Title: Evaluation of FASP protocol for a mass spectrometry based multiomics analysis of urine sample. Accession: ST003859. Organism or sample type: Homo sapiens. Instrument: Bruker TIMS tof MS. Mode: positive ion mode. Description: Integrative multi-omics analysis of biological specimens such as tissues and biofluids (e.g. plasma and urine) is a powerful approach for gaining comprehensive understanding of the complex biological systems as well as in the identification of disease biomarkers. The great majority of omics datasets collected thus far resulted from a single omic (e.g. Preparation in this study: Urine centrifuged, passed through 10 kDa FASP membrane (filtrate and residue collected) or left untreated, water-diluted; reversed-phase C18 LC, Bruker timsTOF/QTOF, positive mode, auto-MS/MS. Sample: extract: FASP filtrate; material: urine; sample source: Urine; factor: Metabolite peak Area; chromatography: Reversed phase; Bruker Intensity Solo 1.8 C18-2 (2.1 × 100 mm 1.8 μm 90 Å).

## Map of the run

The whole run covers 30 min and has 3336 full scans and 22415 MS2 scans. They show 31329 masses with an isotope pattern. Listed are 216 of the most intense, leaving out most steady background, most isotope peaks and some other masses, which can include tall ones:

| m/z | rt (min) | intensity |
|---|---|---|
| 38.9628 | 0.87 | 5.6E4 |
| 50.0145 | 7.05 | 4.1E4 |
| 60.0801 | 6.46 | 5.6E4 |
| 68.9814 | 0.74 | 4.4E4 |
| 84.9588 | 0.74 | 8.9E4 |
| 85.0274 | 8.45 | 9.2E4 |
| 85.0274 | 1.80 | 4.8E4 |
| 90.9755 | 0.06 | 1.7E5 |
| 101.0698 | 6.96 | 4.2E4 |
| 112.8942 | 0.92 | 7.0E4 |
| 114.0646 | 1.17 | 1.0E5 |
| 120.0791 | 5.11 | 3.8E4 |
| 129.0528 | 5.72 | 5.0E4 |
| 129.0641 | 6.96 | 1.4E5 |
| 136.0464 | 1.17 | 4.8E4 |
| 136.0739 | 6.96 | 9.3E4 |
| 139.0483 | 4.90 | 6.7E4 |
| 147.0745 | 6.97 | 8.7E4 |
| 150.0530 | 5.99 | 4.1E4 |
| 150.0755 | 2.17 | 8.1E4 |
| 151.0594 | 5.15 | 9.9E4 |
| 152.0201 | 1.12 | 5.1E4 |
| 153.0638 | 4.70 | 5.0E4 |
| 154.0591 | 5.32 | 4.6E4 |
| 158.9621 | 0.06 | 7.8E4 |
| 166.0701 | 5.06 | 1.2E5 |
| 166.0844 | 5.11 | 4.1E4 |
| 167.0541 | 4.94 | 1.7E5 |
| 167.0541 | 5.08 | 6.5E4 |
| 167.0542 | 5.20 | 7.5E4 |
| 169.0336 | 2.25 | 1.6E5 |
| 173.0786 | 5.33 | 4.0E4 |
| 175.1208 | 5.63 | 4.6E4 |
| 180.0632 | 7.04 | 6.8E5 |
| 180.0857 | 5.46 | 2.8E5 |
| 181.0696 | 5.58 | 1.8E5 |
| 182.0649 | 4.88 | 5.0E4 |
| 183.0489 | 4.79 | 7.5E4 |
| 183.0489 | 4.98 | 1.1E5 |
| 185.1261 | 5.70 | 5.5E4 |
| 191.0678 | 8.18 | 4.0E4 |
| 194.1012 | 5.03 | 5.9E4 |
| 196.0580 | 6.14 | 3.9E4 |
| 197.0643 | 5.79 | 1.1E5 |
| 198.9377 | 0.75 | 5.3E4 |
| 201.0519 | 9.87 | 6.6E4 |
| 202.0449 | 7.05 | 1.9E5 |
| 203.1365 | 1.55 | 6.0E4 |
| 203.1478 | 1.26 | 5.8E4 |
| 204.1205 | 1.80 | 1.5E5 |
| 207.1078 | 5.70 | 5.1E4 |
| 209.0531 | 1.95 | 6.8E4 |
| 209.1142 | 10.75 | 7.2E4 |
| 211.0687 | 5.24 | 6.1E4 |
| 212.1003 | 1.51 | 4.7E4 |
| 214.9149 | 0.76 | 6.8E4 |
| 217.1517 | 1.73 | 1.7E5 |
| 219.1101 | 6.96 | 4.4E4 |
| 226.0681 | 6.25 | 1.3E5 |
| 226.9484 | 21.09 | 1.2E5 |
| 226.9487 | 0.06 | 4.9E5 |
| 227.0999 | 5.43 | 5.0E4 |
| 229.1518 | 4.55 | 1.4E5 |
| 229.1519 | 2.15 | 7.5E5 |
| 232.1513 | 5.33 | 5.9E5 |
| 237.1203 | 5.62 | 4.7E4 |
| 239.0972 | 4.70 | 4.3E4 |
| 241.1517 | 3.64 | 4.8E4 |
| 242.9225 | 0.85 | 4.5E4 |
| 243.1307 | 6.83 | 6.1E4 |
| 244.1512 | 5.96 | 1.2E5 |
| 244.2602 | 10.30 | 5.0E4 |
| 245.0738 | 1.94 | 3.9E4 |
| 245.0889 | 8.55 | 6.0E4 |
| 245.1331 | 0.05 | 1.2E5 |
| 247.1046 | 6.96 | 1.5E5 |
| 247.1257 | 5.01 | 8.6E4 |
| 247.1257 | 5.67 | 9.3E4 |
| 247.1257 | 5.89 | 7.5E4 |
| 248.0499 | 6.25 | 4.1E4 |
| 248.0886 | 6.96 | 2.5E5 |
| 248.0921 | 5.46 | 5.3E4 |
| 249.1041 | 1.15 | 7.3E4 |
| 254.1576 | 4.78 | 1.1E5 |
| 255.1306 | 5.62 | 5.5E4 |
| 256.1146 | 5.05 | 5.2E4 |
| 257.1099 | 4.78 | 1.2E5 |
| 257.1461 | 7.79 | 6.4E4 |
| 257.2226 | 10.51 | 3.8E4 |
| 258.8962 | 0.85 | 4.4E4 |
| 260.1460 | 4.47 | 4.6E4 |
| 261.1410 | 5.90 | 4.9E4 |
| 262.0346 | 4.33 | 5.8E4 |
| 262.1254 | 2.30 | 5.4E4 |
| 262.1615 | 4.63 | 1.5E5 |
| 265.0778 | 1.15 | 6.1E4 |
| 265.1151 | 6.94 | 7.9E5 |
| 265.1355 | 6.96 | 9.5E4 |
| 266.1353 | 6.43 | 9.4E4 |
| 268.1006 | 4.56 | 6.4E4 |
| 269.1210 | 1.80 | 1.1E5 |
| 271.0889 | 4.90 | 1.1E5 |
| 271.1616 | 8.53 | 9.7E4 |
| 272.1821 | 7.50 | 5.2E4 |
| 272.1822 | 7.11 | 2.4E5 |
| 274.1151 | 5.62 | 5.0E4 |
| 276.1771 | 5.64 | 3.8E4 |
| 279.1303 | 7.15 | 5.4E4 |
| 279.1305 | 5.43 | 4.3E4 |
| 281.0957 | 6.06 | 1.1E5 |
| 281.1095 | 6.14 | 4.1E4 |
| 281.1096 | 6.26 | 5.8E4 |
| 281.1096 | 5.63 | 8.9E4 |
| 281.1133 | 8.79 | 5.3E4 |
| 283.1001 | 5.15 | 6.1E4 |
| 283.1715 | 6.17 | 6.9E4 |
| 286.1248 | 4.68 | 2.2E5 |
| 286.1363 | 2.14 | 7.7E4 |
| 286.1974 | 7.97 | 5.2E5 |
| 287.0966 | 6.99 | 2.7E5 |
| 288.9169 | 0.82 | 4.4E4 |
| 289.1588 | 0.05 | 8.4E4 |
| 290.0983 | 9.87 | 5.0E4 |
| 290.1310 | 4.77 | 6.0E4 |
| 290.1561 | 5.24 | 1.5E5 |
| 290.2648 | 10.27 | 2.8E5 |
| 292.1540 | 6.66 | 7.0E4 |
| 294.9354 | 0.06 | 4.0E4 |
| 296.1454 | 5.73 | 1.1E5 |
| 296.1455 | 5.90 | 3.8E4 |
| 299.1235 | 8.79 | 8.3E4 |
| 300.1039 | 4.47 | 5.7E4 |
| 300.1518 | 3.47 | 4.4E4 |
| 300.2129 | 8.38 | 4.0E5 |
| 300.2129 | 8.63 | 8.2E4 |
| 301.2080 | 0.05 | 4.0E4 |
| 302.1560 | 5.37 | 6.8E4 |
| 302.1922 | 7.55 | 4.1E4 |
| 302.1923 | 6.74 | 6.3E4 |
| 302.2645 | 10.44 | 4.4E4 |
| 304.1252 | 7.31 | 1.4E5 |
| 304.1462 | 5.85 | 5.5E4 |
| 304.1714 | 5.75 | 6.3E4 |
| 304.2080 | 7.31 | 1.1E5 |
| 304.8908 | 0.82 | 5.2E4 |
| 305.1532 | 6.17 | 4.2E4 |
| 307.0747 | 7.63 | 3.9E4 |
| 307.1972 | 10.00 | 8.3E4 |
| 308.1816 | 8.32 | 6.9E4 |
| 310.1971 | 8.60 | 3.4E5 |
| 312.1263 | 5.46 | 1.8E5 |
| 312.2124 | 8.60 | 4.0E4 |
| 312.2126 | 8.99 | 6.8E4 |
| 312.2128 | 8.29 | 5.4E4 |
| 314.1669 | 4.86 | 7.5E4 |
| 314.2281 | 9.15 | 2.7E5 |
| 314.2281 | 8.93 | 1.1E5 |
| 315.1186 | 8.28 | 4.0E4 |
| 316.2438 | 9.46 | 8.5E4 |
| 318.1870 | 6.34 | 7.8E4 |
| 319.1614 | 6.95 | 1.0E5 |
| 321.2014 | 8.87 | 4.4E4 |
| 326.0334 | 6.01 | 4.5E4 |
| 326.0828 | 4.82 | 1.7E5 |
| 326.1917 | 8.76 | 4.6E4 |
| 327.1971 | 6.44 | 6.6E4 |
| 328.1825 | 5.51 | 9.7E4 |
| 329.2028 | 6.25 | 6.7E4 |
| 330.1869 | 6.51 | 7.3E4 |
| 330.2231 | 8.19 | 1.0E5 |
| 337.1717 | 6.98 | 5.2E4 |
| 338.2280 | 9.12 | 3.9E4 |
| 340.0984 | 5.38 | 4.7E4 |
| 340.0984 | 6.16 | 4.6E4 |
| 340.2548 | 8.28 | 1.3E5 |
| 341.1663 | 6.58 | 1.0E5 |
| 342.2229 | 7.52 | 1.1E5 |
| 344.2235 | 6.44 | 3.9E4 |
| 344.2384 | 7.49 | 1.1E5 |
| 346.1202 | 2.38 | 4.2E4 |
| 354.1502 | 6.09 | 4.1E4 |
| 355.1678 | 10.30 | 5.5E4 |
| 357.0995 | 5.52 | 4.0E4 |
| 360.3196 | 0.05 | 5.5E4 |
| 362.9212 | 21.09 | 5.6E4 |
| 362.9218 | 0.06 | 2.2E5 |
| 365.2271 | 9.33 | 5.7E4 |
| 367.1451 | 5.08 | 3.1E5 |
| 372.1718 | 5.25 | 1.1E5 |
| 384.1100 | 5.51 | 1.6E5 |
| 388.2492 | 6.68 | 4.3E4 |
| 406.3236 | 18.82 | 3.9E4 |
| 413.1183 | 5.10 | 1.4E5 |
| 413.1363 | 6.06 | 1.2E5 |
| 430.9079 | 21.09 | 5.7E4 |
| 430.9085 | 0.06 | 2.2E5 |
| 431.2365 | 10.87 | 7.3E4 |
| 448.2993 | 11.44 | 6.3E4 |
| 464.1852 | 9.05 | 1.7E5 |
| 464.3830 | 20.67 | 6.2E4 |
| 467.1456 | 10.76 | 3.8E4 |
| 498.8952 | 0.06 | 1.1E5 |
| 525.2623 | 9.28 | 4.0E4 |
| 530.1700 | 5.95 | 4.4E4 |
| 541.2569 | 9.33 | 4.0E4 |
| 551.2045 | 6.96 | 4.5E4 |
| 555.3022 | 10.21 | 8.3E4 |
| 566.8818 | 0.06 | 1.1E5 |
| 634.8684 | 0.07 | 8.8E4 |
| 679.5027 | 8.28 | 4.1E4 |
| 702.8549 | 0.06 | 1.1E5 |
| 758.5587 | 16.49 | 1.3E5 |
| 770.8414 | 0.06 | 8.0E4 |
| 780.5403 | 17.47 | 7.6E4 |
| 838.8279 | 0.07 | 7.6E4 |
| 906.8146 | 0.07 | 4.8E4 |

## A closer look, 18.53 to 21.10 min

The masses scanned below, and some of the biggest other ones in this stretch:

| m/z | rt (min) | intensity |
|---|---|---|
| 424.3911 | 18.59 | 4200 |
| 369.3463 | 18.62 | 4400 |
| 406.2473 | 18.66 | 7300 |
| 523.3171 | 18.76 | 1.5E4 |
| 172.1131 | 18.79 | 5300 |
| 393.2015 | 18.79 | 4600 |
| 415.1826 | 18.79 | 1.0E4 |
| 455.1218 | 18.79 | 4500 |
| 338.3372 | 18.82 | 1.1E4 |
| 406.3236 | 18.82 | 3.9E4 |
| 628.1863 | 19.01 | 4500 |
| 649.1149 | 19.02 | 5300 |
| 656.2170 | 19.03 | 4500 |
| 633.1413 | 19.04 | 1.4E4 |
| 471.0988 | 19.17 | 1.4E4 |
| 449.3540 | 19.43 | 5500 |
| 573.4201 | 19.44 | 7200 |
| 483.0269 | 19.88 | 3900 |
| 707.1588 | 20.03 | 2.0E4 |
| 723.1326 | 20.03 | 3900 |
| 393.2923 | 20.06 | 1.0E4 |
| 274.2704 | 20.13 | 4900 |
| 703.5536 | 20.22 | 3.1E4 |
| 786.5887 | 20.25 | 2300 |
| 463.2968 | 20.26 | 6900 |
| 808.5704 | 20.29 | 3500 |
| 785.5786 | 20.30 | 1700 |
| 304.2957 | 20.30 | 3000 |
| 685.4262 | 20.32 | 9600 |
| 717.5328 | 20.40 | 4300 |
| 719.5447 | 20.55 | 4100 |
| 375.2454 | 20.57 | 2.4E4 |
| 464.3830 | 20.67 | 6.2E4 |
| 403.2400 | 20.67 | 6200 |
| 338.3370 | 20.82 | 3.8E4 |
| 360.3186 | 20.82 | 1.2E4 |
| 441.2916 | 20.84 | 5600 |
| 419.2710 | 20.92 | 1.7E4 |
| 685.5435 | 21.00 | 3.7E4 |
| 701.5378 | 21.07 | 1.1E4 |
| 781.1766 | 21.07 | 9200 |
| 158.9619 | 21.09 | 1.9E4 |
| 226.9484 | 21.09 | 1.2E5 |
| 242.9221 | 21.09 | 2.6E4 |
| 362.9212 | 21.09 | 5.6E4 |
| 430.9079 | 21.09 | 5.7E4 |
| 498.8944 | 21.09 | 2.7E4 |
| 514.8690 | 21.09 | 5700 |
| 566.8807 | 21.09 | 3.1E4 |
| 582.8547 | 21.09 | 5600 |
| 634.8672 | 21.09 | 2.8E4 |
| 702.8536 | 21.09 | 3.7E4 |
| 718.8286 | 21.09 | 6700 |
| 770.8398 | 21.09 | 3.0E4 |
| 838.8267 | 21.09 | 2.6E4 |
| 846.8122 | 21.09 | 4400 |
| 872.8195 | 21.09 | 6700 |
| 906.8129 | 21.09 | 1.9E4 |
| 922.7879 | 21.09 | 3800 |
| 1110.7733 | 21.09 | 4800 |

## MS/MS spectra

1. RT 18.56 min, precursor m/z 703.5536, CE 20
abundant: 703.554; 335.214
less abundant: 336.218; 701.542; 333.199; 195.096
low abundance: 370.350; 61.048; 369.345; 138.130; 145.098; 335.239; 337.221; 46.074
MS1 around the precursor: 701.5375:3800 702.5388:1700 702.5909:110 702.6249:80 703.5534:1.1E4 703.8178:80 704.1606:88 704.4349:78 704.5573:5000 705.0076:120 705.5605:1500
Likely formula C45H76O4 ([M+Na]+, ion C45H76NaO4+). Estimated probability 0.72.
Peak assignments: 333.199 C18H30NaO4+; 335.214 C18H32NaO4+; 703.554 C45H76NaO4+ (precursor)

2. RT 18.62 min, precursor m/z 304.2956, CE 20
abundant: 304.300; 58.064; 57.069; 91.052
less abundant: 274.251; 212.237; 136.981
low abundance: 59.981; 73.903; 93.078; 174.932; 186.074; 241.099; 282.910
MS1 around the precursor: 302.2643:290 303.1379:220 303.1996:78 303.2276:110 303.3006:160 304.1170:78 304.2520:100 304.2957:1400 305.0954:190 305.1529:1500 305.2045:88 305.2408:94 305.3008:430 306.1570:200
Ion formula C21H38N+; adduct and structure open. Estimated probability 0.95. Likely class: Benzene and substituted derivatives.
Peak assignments: 57.069 C4H9+; 58.064 C3H8N+; 91.052 C7H7+; 212.237 C14H30N+ (C7H8 lost); 274.251 C19H32N+ (C2H6 lost); 304.300 C21H38N+ (precursor)

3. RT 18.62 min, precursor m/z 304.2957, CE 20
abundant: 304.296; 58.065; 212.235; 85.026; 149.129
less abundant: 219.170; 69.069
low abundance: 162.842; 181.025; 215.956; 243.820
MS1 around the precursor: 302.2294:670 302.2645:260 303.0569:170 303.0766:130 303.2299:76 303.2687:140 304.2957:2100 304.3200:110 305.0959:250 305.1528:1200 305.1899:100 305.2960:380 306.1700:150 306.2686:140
Ion formula C21H38N+; adduct and structure open. Estimated probability 0.93. Likely class: Benzene and substituted derivatives. This scan alone may not settle the call.
Peak assignments: 58.065 C3H8N+; 69.069 C5H9+; 212.235 C14H30N+ (C7H8 lost); 304.296 C21H38N+ (precursor)

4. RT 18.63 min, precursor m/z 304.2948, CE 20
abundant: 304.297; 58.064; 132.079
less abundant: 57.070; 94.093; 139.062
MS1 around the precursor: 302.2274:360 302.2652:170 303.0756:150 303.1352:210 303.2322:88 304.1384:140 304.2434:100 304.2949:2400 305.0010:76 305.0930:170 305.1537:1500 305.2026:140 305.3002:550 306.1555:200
Ion formula C21H38N+; adduct and structure open. This scan alone may not settle the call. Estimated probability 0.97.
Peak assignments: 57.070 C4H9+; 58.064 C3H8N+; 304.297 C21H38N+ (precursor)

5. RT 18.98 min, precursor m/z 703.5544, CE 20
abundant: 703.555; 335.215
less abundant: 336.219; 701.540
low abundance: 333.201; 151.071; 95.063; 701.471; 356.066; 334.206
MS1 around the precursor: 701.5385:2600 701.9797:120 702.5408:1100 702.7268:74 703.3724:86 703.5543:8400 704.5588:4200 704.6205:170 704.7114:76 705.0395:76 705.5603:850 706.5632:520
Likely formula C45H76O4 ([M+Na]+, ion C45H76NaO4+). This scan alone may not settle the call. Estimated probability 0.70.
Peak assignments: 151.071 C7H12NaO2+; 335.215 C18H32NaO4+; 703.555 C45H76NaO4+ (precursor)

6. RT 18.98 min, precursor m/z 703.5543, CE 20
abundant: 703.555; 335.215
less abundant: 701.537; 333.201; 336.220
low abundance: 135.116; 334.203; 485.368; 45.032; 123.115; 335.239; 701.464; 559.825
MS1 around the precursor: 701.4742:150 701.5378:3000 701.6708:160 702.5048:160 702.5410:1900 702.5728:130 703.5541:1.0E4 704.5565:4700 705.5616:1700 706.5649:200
Tentatively the lipid CE 18:2;O2 (C45H76O4, [M+Na]+). Estimated probability 0.50.
Peak assignments: 135.116 C10H15+; 335.215 C18H32NaO4+; 703.555 C45H76NaO4+ (precursor)

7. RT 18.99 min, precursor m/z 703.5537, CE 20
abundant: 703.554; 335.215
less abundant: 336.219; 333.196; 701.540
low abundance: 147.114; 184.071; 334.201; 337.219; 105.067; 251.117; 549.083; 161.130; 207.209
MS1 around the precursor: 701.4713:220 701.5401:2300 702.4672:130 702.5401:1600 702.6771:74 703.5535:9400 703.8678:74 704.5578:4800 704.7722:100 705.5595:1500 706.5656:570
Likely formula C45H76O4 ([M+Na]+, ion C45H76NaO4+). This scan alone may not settle the call. Estimated probability 0.70.
Peak assignments: 335.215 C18H32NaO4+; 703.554 C45H76NaO4+ (precursor)

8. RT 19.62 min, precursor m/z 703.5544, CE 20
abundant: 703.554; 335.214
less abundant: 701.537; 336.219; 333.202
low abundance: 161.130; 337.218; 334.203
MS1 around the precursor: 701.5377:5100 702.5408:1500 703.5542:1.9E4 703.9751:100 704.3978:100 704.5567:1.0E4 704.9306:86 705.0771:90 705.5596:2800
Likely formula C45H76O4 ([M+Na]+, ion C45H76NaO4+). This scan alone may not settle the call. Estimated probability 0.70.
Peak assignments: 335.214 C18H32NaO4+; 703.554 C45H76NaO4+ (precursor)

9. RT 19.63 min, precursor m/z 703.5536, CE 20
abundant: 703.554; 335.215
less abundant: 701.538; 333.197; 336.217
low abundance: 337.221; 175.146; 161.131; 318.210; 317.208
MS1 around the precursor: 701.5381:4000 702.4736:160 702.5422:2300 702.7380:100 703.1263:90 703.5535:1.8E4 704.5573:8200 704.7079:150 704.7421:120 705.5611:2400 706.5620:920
Likely formula C45H76O4 ([M+Na]+, ion C45H76NaO4+). Estimated probability 0.73.
Peak assignments: 335.215 C18H32NaO4+; 703.554 C45H76NaO4+ (precursor)

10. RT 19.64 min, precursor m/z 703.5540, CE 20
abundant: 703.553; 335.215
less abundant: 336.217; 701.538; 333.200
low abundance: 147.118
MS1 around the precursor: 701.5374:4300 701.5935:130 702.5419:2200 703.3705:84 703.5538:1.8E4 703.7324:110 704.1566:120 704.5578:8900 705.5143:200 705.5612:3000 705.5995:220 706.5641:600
Tentatively the lipid CE 18:2;O2 (C45H76O4, [M+Na]+). Estimated probability 0.50.
Peak assignments: 333.200 C18H30NaO4+; 335.215 C18H32NaO4+; 703.553 C45H76NaO4+ (precursor)

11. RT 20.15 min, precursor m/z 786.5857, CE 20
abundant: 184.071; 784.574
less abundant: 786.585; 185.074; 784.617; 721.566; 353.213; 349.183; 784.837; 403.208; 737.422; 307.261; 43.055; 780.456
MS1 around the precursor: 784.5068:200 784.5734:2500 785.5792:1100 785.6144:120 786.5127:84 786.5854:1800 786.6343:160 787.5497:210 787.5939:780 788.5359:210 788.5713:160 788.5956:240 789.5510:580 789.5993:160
Ion formula probably C44H85NO8P+. This scan alone may not settle the call. Estimated probability 0.69.
Peak assignments: 43.055 C3H7+; 184.071 C5H15NO4P+; 307.261 C20H35O2+

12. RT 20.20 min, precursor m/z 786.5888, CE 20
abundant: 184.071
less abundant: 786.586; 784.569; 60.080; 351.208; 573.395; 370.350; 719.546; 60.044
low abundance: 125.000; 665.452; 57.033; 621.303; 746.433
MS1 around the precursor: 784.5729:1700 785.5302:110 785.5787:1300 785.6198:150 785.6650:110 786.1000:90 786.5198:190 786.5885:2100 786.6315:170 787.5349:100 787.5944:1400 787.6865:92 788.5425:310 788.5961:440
Ion formula probably C44H85NO8P+. This scan alone may not settle the call. Estimated probability 0.73.
Peak assignments: 57.033 C3H5O+; 60.044 C2H6NO+; 60.080 C3H10N+; 125.000 C2H6O4P+; 184.071 C5H15NO4P+

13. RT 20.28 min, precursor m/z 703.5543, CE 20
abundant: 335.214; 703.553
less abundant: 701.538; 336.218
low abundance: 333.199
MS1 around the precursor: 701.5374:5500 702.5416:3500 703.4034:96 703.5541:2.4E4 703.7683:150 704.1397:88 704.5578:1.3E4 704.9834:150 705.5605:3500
Tentatively the lipid CE 18:2;O2 (C45H76O4, [M+Na]+). Estimated probability 0.51.
Peak assignments: 335.214 C18H32NaO4+; 703.553 C45H76NaO4+ (precursor)

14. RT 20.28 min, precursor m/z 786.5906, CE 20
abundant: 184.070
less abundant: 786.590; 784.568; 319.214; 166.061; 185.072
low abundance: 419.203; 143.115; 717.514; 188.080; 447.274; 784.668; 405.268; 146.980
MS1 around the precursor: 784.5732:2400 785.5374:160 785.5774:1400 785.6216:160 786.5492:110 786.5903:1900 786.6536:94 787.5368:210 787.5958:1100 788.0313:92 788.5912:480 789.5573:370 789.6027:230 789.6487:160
Ion formula probably C44H85NO8P+. This scan alone may not settle the call. Estimated probability 0.74.
Peak assignments: 166.061 C5H13NO3P+; 184.070 C5H15NO4P+; 786.590 C44H85NO8P+ (precursor)

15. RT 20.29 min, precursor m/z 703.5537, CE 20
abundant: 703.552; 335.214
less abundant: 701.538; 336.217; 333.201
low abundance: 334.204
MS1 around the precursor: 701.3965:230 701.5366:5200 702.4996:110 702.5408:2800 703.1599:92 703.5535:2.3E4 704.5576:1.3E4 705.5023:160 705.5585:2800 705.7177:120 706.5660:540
Likely formula C45H76O4 ([M+Na]+, ion C45H76NaO4+). This scan alone may not settle the call. Estimated probability 0.70.
Peak assignments: 335.214 C18H32NaO4+; 703.552 C45H76NaO4+ (precursor)

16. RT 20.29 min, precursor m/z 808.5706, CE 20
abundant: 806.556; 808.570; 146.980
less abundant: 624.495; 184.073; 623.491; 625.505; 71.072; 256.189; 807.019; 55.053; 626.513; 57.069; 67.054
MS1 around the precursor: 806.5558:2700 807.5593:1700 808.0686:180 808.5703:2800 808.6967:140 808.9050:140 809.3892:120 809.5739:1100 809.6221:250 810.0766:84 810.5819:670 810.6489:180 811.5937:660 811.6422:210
Ion formula probably C44H84NNaO8P+. This ion alone may not settle the call. Estimated probability 0.67.
Peak assignments: 55.053 C4H7+; 57.069 C4H9+; 67.054 C5H7+; 146.980 C2H5NaO4P+; 808.570 C44H84NNaO8P+ (precursor)

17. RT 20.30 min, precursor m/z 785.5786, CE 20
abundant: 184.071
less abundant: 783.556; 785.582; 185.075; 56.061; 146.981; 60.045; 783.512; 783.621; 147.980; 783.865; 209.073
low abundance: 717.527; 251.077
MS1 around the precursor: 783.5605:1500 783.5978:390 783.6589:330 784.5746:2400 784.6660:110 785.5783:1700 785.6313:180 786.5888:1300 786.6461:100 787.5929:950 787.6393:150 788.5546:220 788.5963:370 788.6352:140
Ion formula probably C43H82N2O8P+. Estimated probability 0.56.
Peak assignments: 60.045 C2H6NO+; 147.980 C3H3NO4P+; 184.071 C5H15NO4P+; 717.527 C42H74N2O5P+; 785.582 C43H82N2O8P+ (precursor)

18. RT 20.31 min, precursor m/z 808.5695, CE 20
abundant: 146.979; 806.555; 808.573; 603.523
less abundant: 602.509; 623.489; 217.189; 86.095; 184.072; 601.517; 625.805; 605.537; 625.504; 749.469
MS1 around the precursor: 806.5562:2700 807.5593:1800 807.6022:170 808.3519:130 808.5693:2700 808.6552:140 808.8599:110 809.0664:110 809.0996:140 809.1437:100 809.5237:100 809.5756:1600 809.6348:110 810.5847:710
Ion formula probably C44H84NNaO8P+. This ion alone may not settle the call.

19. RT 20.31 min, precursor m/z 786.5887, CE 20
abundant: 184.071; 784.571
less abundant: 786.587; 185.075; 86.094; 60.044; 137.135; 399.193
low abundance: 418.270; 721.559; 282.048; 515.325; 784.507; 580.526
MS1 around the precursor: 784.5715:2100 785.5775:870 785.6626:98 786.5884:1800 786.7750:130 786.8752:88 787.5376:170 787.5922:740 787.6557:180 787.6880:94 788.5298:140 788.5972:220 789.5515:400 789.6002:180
Ion formula probably C44H85NO8P+. This scan alone may not settle the call. Estimated probability 0.74.
Peak assignments: 60.044 C2H6NO+; 86.094 C5H12N+; 184.071 C5H15NO4P+

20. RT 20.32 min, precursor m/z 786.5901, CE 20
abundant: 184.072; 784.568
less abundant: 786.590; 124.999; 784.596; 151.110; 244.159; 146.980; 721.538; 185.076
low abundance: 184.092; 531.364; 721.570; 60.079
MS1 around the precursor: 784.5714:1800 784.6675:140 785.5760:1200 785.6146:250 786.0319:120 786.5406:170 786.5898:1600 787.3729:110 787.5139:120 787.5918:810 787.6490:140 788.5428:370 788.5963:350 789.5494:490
Ion formula probably C44H85NO8P+. Estimated probability 0.75.
Peak assignments: 60.079 C3H10N+; 124.999 C2H6O4P+; 151.110 C10H15O+; 184.072 C5H15NO4P+; 721.570 C40H82O8P+ (C4H3N lost); 786.590 C44H85NO8P+ (precursor)

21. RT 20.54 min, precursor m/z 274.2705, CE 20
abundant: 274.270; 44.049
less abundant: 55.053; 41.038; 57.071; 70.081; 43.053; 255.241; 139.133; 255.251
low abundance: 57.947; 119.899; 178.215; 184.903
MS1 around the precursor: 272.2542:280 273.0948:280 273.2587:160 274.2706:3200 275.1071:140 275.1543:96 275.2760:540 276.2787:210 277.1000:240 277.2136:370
Ion formula C16H36NO2+; adduct and structure open. This scan alone may not settle the call. Estimated probability 0.95.
Peak assignments: 41.038 C3H5+; 43.053 C3H7+; 44.049 C2H6N+; 55.053 C4H7+; 57.071 C4H9+; 274.270 C16H36NO2+ (precursor)
Possible structures for C16H35NO2 [M+H]+ (probability): Lauryldiethanolamine, CCCCCCCCCCCCN(CCO)CCO, p=26%; 14-(2-hydroxyethylamino)tetradecan-1-ol, OCCCCCCCCCCCCCCNCCO, p=6%; none of these, p=68%

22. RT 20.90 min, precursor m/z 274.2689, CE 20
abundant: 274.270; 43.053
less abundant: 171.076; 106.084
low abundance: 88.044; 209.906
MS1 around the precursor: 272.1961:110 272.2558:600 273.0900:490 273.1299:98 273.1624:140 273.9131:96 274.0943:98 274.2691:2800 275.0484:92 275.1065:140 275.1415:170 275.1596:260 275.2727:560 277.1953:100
Ion formula C16H36NO2+; adduct and structure open. This scan alone may not settle the call. Estimated probability 0.96.
Peak assignments: 43.053 C3H7+; 106.084 C4H12NO2+; 274.270 C16H36NO2+ (precursor)
Possible structures (probability): Lauryldiethanolamine, CCCCCCCCCCCCN(CCO)CCO as [M+H]+, p=18%; Palmitic acid, CCCCCCCCCCCCCCCC(=O)O as [M+NH4]+, p=6%; none of these, p=76%

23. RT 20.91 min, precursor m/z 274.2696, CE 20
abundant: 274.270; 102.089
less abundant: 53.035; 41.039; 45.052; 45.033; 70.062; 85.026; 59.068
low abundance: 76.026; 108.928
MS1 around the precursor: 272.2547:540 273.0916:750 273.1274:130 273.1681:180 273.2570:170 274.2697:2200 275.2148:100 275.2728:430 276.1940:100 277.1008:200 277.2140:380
Ion formula probably C16H36NO2+. This scan alone may not settle the call.

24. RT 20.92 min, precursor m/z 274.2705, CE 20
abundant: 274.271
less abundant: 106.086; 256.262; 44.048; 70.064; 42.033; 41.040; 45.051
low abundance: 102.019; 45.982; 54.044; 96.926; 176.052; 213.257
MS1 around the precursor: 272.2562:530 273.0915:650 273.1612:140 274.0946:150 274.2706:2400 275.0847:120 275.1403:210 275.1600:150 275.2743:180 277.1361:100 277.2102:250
Ion formula C16H36NO2+; adduct and structure open. This scan alone may not settle the call. Estimated probability 0.94.
Peak assignments: 41.040 C3H5+; 213.257 C15H33+ (CH3NO2 lost); 256.262 C16H34NO+ (H2O lost); 274.271 C16H36NO2+ (precursor)

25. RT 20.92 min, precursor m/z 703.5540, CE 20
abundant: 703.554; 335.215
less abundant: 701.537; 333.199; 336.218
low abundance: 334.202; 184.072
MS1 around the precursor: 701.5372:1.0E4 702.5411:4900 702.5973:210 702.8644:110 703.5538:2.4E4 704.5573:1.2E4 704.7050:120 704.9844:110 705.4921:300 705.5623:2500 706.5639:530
Likely formula C45H76O4 ([M+Na]+, ion C45H76NaO4+). This scan alone may not settle the call. Estimated probability 0.70.
Peak assignments: 333.199 C18H30NaO4+; 335.215 C18H32NaO4+; 703.554 C45H76NaO4+ (precursor)

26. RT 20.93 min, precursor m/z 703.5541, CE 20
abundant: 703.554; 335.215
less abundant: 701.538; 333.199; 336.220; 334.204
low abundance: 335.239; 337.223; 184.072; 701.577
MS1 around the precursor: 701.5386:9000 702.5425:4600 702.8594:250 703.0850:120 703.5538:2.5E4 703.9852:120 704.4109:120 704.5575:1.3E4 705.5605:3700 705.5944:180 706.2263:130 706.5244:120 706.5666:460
Tentatively the lipid CE 18:2;O2 (C45H76O4, [M+Na]+). Estimated probability 0.51.
Peak assignments: 333.199 C18H30NaO4+; 335.215 C18H32NaO4+; 703.554 C45H76NaO4+ (precursor)

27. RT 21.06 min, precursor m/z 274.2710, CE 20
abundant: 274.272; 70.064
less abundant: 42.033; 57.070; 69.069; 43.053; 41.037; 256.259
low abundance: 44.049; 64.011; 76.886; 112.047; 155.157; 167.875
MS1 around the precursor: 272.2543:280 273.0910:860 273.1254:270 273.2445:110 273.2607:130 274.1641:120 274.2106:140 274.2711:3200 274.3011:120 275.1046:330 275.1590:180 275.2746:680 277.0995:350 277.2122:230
Ion formula probably C16H36NO2+. Estimated probability 0.79.
Peak assignments: 41.037 C3H5+; 43.053 C3H7+; 57.070 C4H9+; 69.069 C5H9+; 274.272 C16H36NO2+ (precursor)

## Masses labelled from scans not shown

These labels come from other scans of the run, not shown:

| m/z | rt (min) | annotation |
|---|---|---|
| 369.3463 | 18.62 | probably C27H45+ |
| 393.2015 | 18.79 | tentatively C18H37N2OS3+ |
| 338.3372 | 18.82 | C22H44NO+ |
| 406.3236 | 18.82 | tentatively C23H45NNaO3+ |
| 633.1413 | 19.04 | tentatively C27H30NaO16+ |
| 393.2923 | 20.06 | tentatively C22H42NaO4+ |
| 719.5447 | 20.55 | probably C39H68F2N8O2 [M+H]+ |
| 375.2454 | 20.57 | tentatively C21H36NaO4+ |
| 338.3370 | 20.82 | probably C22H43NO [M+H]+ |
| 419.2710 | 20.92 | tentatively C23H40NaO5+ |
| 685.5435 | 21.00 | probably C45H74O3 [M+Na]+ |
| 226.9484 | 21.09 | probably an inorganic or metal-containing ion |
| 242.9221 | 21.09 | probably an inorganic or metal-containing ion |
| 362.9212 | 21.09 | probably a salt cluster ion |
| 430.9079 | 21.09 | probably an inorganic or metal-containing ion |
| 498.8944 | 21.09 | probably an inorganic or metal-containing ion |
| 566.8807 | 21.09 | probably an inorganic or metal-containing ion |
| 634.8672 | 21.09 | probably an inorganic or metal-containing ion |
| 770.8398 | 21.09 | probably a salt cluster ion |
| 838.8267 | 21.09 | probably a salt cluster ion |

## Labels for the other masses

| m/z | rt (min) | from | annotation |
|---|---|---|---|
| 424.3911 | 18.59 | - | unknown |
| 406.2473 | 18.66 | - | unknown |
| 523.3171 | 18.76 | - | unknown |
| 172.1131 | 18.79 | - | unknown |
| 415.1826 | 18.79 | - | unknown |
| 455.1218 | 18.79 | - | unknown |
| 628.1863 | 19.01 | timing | probably [M+NH4]+ of the molecule that gives 633.1413 (tentatively C27H30O16) |
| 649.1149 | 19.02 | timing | probably [M+K]+ of the molecule that gives 633.1413 (tentatively C27H30O16) |
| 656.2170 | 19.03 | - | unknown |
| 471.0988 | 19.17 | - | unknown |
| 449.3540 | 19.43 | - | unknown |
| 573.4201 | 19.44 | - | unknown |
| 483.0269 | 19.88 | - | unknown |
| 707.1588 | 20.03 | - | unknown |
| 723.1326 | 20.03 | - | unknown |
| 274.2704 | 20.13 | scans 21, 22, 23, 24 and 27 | probably C16H36NO2+ |
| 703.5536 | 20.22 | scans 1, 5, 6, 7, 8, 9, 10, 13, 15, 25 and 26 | tentatively CE 18:2;O2, C45H76O4 [M+Na]+ |
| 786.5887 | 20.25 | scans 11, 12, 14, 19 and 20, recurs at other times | tentatively C44H85NO8P+ (perhaps background, or a peak's tail) |
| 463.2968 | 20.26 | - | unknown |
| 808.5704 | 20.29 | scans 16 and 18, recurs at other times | tentatively C44H84NNaO8P+ (perhaps background, or a peak's tail) |
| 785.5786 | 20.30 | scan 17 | tentatively C43H82N2O8P+ |
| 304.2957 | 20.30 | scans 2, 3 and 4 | C21H38N+ |
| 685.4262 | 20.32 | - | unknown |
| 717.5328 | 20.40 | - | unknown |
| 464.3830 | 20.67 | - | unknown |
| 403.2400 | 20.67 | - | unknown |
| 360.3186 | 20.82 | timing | probably [M+Na]+ of the molecule that gives 338.3370 (C22H43NO) |
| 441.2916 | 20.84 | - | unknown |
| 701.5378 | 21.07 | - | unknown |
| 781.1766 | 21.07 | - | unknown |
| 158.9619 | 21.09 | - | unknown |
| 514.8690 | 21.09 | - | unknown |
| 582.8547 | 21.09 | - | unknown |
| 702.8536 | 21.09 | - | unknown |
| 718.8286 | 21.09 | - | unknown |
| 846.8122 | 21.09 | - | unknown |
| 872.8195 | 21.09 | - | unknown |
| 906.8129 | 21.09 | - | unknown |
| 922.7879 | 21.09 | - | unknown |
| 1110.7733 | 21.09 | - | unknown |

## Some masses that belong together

- At 19.04 min, 3 masses probably come from one molecule, C27H30O16: 633.1413 [M+Na]+, 628.1863 [M+NH4]+ and 649.1149 [M+K]+.
- At 20.82 min, 2 masses probably come from one molecule, C22H43NO: 338.3370 [M+H]+ and 360.3186 [M+Na]+.